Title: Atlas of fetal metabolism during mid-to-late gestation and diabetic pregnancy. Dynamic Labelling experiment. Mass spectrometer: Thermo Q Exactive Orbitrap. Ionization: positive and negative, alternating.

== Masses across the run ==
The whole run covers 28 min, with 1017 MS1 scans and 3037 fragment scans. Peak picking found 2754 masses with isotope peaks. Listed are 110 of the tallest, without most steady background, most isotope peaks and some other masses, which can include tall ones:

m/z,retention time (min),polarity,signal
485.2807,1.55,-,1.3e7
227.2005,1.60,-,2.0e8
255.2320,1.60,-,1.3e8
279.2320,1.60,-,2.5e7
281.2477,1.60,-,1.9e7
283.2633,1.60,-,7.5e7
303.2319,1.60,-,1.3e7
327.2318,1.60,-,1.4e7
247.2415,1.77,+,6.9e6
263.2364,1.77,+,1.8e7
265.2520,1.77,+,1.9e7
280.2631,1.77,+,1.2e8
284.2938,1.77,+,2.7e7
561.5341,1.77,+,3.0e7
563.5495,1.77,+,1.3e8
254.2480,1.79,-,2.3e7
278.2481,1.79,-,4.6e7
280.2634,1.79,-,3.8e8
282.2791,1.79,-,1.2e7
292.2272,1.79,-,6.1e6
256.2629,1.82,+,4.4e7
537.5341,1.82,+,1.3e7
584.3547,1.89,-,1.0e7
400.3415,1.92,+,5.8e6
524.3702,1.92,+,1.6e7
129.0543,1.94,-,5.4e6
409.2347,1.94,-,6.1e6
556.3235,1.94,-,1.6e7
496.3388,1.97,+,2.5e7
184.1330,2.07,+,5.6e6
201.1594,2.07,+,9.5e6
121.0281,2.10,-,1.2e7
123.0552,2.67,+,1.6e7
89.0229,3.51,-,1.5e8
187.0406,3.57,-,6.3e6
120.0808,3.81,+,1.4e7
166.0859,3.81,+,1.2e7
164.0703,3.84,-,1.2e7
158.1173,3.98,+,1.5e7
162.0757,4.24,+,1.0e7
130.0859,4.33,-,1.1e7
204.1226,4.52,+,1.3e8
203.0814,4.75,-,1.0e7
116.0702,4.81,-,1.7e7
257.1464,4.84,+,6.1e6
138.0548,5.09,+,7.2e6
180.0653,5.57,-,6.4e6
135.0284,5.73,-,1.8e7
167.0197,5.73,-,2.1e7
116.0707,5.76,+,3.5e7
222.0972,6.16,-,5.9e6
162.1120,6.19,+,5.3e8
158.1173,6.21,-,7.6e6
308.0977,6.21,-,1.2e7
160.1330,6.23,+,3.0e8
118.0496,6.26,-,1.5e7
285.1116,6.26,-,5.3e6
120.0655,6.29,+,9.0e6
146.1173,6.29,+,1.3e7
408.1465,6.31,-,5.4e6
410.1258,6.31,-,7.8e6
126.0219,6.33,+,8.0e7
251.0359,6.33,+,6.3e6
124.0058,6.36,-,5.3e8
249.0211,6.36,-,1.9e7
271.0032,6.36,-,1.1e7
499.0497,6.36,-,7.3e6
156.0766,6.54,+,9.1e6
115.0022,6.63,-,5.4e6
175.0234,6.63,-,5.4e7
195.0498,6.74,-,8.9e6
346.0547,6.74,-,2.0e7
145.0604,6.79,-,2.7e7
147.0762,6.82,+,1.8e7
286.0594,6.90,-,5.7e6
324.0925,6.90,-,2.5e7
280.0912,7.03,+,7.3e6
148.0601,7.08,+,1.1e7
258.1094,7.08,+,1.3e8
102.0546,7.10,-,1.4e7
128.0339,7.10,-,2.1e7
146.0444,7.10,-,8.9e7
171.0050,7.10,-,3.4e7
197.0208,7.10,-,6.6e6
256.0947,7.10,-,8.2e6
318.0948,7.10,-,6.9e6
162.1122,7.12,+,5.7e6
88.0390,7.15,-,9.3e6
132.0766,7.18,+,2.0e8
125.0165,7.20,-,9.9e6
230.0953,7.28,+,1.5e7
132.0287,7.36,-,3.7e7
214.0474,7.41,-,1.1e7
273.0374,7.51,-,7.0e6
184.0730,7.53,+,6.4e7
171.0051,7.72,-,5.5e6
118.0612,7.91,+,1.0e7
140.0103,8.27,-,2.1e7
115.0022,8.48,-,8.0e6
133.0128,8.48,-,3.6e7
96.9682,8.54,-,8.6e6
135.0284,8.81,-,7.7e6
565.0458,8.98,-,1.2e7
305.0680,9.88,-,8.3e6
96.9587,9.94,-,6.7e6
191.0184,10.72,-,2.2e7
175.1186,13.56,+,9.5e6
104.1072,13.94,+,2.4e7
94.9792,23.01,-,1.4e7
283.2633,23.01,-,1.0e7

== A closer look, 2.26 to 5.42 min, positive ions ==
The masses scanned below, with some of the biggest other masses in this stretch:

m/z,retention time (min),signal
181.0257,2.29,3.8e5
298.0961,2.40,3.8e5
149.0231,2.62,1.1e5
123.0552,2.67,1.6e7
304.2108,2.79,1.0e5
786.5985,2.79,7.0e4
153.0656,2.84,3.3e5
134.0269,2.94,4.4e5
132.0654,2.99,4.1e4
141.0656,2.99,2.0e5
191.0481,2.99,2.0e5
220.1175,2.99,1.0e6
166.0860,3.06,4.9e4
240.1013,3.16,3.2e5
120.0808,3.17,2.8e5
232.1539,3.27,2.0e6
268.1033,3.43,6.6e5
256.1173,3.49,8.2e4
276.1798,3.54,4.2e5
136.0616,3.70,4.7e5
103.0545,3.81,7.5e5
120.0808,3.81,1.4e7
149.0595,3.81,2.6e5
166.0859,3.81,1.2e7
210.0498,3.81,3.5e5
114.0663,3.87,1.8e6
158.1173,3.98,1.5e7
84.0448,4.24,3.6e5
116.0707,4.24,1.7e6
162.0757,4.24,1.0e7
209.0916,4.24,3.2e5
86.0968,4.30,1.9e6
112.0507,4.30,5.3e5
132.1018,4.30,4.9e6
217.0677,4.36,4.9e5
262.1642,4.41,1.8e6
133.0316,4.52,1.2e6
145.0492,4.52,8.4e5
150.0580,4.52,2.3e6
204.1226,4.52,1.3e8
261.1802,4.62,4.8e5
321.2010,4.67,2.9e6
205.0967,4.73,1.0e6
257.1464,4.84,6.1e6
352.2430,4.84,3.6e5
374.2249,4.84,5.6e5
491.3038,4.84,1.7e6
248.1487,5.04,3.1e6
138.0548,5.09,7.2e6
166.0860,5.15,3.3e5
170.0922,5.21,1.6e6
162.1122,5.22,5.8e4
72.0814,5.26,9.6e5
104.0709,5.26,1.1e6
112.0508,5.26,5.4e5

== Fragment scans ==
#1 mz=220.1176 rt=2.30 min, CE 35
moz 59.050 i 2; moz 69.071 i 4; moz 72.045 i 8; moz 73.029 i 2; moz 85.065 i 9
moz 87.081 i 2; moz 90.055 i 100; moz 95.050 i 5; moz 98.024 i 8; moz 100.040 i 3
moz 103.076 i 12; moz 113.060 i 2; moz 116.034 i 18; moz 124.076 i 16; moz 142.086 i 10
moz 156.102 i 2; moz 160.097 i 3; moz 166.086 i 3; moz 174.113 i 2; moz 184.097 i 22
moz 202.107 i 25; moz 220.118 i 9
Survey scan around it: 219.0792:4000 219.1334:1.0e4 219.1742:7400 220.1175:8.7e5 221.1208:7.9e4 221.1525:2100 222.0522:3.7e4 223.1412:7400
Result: [M+H]+ of pantothenic acid (C9H17NO5); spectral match. CC(C)(CO)C(O)C(=O)NCCC(=O)O. (Organic oxygen compounds / Organooxygen compounds).
Annotated peaks: 59.050: C3H7O+; 69.071: C5H9+; 72.045: C3H6NO+; 73.029: C3H5O2+; 85.065: C5H9O+; 87.081: C5H11O+; 90.055: C3H8NO2+; 95.050: C6H7O+; 98.024: C4H4NO2+; 100.040: C4H6NO2+; 103.076: C5H11O2+ from *C(O)C(C)(C)CO; 113.060: C6H9O2+; 116.034: C4H6NO3+ from *C(=O)NCCC(=O)O; 124.076: C7H10NO+; 142.086: C7H12NO2+ (loss of C2H6O3); 156.102: C8H14NO2+ (loss of CH2O2 + H2O); 160.097: C7H14NO3+ from *CNC(=O)C(O)C(C)(C)CO; 166.086: C9H12NO2+ (loss of 3 H2O); 174.113: C8H16NO3+ (loss of CH2O2); 184.097: C9H14NO3+ (loss of 2 H2O); 202.107: C9H16NO4+ (loss of H2O); 220.118: C9H18NO5+ precursor

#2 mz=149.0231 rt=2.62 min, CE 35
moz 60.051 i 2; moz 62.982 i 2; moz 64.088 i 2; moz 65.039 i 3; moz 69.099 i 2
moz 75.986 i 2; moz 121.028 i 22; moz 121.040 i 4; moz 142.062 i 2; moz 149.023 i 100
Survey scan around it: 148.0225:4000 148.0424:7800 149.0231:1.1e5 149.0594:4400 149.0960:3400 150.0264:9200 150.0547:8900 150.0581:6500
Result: The ion is C8H5O3+. Estimated probability 1.00.
Annotated peaks: 65.039: C5H5+ (loss of C3O3); 121.028: C7H5O2+ (loss of CO); 149.023: C8H5O3+ precursor

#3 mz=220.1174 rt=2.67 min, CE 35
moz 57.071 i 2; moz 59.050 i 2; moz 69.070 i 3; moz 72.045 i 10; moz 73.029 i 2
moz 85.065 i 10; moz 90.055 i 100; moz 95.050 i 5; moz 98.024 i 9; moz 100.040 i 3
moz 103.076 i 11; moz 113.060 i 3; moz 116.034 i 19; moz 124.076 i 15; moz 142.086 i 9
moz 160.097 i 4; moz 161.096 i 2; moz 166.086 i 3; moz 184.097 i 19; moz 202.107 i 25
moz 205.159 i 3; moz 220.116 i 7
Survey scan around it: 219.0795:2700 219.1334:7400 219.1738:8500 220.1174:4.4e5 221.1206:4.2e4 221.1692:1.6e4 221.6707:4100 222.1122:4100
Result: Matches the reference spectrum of pantothenic acid. Formula C9H17NO5, ion [M+H]+, structure CC(C)(CO)C(O)C(=O)NCCC(=O)O. Compound class: Organic oxygen compounds / Organooxygen compounds.
Annotated peaks: 57.071: C4H9+; 59.050: C3H7O+; 69.070: C5H9+; 72.045: C3H6NO+; 73.029: C3H5O2+; 85.065: C5H9O+; 90.055: C3H8NO2+; 95.050: C6H7O+; 98.024: C4H4NO2+; 100.040: C4H6NO2+; 103.076: C5H11O2+ from *C(O)C(C)(C)CO; 113.060: C6H9O2+; 116.034: C4H6NO3+ from *C(=O)NCCC(=O)O; 124.076: C7H10NO+; 142.086: C7H12NO2+ (loss of C2H6O3); 160.097: C7H14NO3+ from *CNC(=O)C(O)C(C)(C)CO; 166.086: C9H12NO2+ (loss of 3 H2O); 184.097: C9H14NO3+ (loss of 2 H2O); 202.107: C9H16NO4+ (loss of H2O); 220.116: C9H18NO5+ precursor

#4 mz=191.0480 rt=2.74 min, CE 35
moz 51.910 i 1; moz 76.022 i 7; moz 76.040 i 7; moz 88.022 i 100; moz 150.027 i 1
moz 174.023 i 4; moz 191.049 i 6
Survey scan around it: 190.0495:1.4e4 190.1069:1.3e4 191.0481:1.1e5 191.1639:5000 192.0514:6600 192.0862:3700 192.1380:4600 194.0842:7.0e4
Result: C6H11N2O3S+; most likely C6H10N2O3S as [M+H]+. No structure assigned. Estimated probability 1.00. Class: Carboxylic acids and derivatives.
Annotated peaks: 76.022: C2H6NS+; 76.040: C2H6NO2+; 88.022: C3H6NS+; 174.023: C6H8NO3S+ (loss of NH3); 191.049: C6H11N2O3S+ precursor
Ranked candidates for C6H10N2O3S [M+H]+: 2-[[(4R)-1,3-thiazolidine-4-carbonyl]amino]acetic acid, O=C(O)CNC(=O)C1CSCN1 (in silico), p=0.19; something else, p=0.81

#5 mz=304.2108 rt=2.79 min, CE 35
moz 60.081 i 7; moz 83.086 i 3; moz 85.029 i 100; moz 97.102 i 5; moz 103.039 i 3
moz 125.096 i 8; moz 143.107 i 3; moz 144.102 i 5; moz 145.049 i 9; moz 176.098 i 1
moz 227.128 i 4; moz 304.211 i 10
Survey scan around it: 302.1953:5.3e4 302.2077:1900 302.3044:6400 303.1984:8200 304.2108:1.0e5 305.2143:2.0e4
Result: acylcarnitine; CAR 8:0;O; C15H29NO5; [M+H]+.
Annotated peaks: 60.081: C3H10N+; 85.029: C4H5O2+; 97.102: C7H13+; 125.096: C8H13O+; 144.102: C7H14NO2+; 145.049: C6H9O4+; 227.128: C12H19O4+; 304.211: C15H30NO5+ precursor

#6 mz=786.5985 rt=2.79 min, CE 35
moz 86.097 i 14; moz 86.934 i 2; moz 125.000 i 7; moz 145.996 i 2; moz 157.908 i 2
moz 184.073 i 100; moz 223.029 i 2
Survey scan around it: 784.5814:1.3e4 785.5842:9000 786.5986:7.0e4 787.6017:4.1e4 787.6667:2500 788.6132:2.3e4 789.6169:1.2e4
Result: Level 3: PC 36:2 | C44H84NO8P | [M+H]+. Sum composition; the individual chains are not resolved.
Annotated peaks: 86.097: C5H12N+; 125.000: C2H6O4P+; 184.073: C5H15NO4P+

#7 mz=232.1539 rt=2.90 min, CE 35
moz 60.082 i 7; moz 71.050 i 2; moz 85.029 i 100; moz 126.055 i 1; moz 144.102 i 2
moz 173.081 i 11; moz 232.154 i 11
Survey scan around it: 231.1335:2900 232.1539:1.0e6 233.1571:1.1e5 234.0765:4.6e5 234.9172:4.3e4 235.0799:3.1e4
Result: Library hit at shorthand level: CAR 4:0 | C11H22NO4 | [M]+. (acylcarnitine).
Annotated peaks: 60.082: C3H10N+; 71.050: C4H7O+; 85.029: C4H5O2+; 144.102: C7H14NO2+ (loss of C4H8O2); 173.081: C8H13O4+ (loss of C3H9N); 232.154: C11H22NO4+ precursor

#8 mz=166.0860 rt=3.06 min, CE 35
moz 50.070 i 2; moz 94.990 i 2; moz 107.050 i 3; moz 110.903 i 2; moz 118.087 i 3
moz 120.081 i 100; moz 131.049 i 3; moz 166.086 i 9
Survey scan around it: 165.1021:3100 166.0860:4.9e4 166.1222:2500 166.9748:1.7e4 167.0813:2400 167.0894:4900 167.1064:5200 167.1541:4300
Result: [M+H]+ of C9H11NO2: Phenylalanine, NC(Cc1ccccc1)C(=O)O. Estimated probability 0.91. Class: Carboxylic acids and derivatives.
Annotated peaks: 120.081: C8H10N+ phenylalanine immonium; 166.086: C9H12NO2+ precursor
Ranked candidates for C9H11NO2 [M+H]+: Phenylalanine, NC(Cc1ccccc1)C(=O)O, p=0.91; something else, p=0.09

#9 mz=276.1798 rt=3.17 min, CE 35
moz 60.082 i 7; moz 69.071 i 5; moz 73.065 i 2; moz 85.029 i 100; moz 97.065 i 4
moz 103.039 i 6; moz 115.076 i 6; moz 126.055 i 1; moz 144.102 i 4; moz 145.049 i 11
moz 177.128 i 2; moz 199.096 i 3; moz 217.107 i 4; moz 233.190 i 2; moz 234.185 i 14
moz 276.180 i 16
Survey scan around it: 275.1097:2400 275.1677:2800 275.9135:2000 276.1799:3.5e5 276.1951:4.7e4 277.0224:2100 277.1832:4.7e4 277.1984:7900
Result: Lipid: CAR 6:0;O (C13H25NO5, [M+H]+).
Annotated peaks: 60.082: C3H10N+; 69.071: C5H9+; 85.029: C4H5O2+; 103.039: C4H7O3+; 115.076: C6H11O2+; 145.049: C6H9O4+; 217.107: C10H17O5+ (loss of C3H9N); 276.180: C13H26NO5+ precursor

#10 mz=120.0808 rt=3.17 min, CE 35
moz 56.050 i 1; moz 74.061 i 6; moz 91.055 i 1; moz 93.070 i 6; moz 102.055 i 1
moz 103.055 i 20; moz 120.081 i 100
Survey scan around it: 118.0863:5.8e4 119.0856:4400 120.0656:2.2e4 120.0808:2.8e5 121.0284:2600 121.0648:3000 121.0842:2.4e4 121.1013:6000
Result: The ion is C8H10N+. Estimated probability 1.00.
Annotated peaks: 56.050: C3H6N+ (loss of C5H4); 91.055: C7H7+ (loss of CH3N); 93.070: C7H9+ (loss of HCN); 103.055: C8H7+ (loss of NH3); 120.081: C8H10N+ precursor

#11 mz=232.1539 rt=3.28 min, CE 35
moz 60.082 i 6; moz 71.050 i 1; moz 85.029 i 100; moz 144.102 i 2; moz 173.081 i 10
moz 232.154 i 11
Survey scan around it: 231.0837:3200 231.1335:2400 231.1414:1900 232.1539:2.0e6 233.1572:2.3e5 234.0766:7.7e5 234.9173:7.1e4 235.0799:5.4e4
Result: CAR 4:0, C11H22NO4, [M]+ (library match). The spectrum gives chain length, not branching or attachment site. Class: acylcarnitine.
Annotated peaks: 60.082: C3H10N+; 71.050: C4H7O+; 85.029: C4H5O2+; 144.102: C7H14NO2+ (loss of C4H8O2); 173.081: C8H13O4+ (loss of C3H9N); 232.154: C11H22NO4+ precursor

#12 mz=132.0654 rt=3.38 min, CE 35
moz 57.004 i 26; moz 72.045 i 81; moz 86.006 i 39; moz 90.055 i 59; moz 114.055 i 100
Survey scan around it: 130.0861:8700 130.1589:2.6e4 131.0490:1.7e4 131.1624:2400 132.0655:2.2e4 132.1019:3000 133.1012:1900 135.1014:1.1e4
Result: C5H10NO3+; most likely C5H9NO3 as [M+H]+. No structure assigned. Estimated probability 0.97. Class: Carboxylic acids and derivatives.
Annotated peaks: 72.045: C3H6NO+ (loss of C2H4O2); 90.055: C3H8NO2+ (loss of C2H2O); 114.055: C5H8NO2+ (loss of H2O)
Ranked candidates for C5H9NO3 [M+H]+: N-Acetyl-beta-alanine, CC(=O)NCCC(=O)O, p=0.41; something else, p=0.59

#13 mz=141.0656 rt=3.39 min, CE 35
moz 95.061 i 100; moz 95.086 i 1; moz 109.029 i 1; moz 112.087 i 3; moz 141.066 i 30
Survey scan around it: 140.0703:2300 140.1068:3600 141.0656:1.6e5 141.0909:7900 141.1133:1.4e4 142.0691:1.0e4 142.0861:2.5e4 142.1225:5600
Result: C6H9N2O2+; most likely C6H8N2O2 as [M+H]+. No structure assigned. Estimated probability 0.99.
Annotated peaks: 95.061: C5H7N2+ (loss of CH2O2); 141.066: C6H9N2O2+ precursor
Ranked candidates for C6H8N2O2 [M+H]+: Methylimidazoleacetic acid, Cn1cnc(CC(=O)O)c1, p=0.26; something else, p=0.74

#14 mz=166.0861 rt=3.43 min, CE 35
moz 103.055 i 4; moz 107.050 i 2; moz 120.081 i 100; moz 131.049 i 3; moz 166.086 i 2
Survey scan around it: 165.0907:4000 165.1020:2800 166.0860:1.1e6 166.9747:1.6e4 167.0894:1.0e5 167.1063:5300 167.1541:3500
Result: [M+H]+ of C9H11NO2: Phenylalanine, NC(Cc1ccccc1)C(=O)O. Estimated probability 0.94. Class: Carboxylic acids and derivatives.
Annotated peaks: 120.081: C8H10N+ phenylalanine immonium; 166.086: C9H12NO2+ precursor
Ranked candidates for C9H11NO2 [M+H]+: Phenylalanine, NC(Cc1ccccc1)C(=O)O, p=0.94; something else, p=0.06

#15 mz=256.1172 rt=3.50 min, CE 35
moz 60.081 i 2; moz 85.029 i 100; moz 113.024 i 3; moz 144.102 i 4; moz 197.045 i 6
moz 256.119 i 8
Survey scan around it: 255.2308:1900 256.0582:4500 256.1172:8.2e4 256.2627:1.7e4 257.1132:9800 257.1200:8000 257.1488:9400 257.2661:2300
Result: The ion is C12H18NO5+. Estimated probability 0.99.
Annotated peaks: 85.029: C4H5O2+; 144.102: C7H14NO2+; 197.045: C9H9O5+ (loss of C3H9N); 256.119: C12H18NO5+ precursor

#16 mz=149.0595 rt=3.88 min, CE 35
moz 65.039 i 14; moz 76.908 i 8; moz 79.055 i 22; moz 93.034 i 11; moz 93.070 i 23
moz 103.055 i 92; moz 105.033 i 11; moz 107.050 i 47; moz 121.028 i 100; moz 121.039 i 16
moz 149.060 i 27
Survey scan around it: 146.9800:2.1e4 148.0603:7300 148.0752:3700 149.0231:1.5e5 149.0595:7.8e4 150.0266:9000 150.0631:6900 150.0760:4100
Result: The ion is C9H9O2+. Estimated probability 1.00.
Annotated peaks: 65.039: C5H5+ (loss of C4H4O2); 79.055: C6H7+ (loss of C3H2O2); 93.034: C6H5O+ (loss of C3H4O); 93.070: C7H9+ (loss of C2O2); 103.055: C8H7+ (loss of CH2O2); 105.033: C7H5O+ (loss of C2H4O); 107.050: C7H7O+ (loss of C2H2O); 121.028: C7H5O2+ (loss of C2H4); 149.060: C9H9O2+ precursor

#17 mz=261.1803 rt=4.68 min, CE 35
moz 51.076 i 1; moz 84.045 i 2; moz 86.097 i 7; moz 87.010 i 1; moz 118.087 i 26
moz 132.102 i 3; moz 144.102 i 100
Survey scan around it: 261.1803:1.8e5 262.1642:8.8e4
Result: Tentative composition C12H25N2O4+. Estimated probability 0.52.
Annotated peaks: 86.097: C5H12N+; 118.087: C5H12NO2+; 144.102: C7H14NO2+

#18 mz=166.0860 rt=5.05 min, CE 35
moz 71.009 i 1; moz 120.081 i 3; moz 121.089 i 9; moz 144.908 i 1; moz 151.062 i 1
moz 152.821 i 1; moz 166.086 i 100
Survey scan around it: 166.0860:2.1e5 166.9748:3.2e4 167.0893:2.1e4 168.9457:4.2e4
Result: The ion is C9H12NO2+. Estimated probability 0.98.
Annotated peaks: 120.081: C8H10N+ (loss of CH2O2); 121.089: C8H11N+•; 151.062: C8H9NO2+•; 166.086: C9H12NO2+ precursor

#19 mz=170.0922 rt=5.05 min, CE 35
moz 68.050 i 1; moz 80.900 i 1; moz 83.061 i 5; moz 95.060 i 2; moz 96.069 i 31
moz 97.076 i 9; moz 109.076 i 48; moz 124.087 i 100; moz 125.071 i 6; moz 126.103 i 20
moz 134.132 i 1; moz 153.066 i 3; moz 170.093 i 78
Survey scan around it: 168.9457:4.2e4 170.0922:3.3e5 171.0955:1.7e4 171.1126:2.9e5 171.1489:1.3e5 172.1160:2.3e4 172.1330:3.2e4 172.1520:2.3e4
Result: C7H12N3O2+; most likely C7H11N3O2 as [M+H]+. No structure assigned. Estimated probability 1.00. Class: Carboxylic acids and derivatives.
Annotated peaks: 83.061: C4H7N2+ (loss of C3H5NO2); 97.076: C5H9N2+ (loss of C2H3NO2); 109.076: C6H9N2+ (loss of CH3NO2); 124.087: C6H10N3+ (loss of CH2O2); 125.071: C6H9N2O+ (loss of CH3NO); 126.103: C6H12N3+ (loss of CO2); 170.093: C7H12N3O2+ precursor
Ranked candidates for C7H11N3O2 [M+H]+: 3-methylhistidine, Cn1cncc1CC(N)C(=O)O, p=0.39; 1-Methyl-L-histidine, Cn1cnc(CC(N)C(=O)O)c1, p=0.19; something else, p=0.42

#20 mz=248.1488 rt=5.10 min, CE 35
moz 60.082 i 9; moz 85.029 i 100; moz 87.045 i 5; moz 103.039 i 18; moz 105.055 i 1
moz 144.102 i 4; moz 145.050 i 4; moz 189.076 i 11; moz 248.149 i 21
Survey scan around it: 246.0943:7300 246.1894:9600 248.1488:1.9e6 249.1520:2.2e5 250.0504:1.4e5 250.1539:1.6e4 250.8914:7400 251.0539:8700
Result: [M+H]+ of CAR 4:0;O, C11H21NO5; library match, given at the level the spectrum supports. Only the carbons, unsaturation and extra oxygens of the chain are known. Class: acylcarnitine.
Annotated peaks: 60.082: C3H10N+; 85.029: C4H5O2+; 103.039: C4H7O3+; 144.102: C7H14NO2+; 189.076: C8H13O5+ (loss of C3H9N); 248.149: C11H22NO5+ precursor

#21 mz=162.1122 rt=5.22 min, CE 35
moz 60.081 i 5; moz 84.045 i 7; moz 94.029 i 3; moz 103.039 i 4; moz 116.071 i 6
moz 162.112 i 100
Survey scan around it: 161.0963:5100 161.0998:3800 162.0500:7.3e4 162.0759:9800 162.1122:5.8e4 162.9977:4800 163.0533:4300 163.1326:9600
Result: The ion is C7H16NO3+. Estimated probability 1.00.
Annotated peaks: 60.081: C3H10N+; 84.045: C4H6NO+; 103.039: C4H7O3+ (loss of C3H9N); 116.071: C5H10NO2+ (loss of C2H6O); 162.112: C7H16NO3+ precursor

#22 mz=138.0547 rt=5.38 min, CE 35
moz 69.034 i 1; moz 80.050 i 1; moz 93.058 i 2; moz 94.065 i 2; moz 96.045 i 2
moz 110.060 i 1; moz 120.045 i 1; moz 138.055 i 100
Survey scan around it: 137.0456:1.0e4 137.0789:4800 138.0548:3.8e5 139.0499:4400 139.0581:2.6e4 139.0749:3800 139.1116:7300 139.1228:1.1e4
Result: The ion is C7H8NO2+. Estimated probability 1.00. Class: Pyridines and derivatives.
Annotated peaks: 69.034: C4H5O+ (loss of C3H3NO); 80.050: C5H6N+ (loss of C2H2O2); 93.058: C6H7N+•; 94.065: C6H8N+ (loss of CO2); 96.045: C5H6NO+ (loss of C2H2O); 110.060: C6H8NO+ (loss of CO); 120.045: C7H6NO+ (loss of H2O); 138.055: C7H8NO2+ precursor

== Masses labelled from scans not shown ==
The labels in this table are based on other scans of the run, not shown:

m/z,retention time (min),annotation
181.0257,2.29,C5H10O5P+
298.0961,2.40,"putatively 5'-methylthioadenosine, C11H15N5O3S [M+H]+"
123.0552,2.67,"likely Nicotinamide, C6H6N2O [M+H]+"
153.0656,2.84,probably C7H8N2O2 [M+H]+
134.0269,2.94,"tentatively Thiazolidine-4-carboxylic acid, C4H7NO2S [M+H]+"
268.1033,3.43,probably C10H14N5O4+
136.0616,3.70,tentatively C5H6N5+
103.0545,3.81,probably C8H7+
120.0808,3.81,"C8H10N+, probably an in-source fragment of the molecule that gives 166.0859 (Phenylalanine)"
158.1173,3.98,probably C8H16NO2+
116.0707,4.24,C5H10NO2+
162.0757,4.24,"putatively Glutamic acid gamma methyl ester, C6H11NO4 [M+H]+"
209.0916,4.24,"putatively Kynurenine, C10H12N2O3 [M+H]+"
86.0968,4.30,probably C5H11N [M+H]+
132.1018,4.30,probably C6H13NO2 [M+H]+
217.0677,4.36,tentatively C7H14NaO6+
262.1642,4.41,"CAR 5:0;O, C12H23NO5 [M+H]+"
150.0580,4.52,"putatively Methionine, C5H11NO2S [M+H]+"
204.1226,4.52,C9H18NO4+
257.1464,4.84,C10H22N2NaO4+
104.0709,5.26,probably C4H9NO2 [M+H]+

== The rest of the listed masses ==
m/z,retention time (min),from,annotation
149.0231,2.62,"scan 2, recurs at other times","C8H5O3+ (perhaps background, or a peak's tail)"
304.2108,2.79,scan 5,"CAR 8:0;O, C15H29NO5 [M+H]+"
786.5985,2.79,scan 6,"PC 36:2, C44H84NO8P [M+H]+"
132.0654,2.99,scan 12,probably C5H9NO3 [M+H]+
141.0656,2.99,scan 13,probably C6H8N2O2 [M+H]+
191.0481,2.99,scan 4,probably C6H10N2O3S [M+H]+
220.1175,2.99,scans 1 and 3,"putatively pantothenic acid, C9H17NO5 [M+H]+"
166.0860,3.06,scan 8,"Phenylalanine, C9H11NO2 [M+H]+"
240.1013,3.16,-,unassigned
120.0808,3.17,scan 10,C8H10N+
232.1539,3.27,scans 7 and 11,"putatively CAR 4:0, C11H22NO4 [M]+"
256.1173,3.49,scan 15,C12H18NO5+
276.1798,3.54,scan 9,"CAR 6:0;O, C13H25NO5 [M+H]+"
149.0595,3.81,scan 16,C9H9O2+
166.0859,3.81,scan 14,"Phenylalanine, C9H11NO2 [M+H]+"
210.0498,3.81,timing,probably [M+2Na-H]+ of the molecule that gives 166.0859 (Phenylalanine)
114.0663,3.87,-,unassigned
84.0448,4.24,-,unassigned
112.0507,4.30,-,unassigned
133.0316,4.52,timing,probably [M+H-NH3]+ of the molecule that gives 150.0580 (putatively Methionine)
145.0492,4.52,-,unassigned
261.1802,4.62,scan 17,tentatively C12H25N2O4+
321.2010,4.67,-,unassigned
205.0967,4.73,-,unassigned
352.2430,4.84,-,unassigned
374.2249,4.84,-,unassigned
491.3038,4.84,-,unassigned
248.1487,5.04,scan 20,"putatively CAR 4:0;O, C11H21NO5 [M+H]+"
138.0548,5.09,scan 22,C7H8NO2+
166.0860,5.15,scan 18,C9H12NO2+
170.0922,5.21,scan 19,probably C7H11N3O2 [M+H]+
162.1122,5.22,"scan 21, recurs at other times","C7H16NO3+ (perhaps background, or a peak's tail)"
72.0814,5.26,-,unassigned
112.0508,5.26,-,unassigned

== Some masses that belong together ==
- At 3.81 min, 3 masses probably come from one molecule, Phenylalanine (C9H11NO2): 166.0859 [M+H]+, 210.0498 [M+2Na-H]+ and 120.0808 fragment.
- At 4.52 min, 2 masses probably come from one molecule, putatively Methionine (C5H11NO2S): 150.0580 [M+H]+ and 133.0316 [M+H-NH3]+.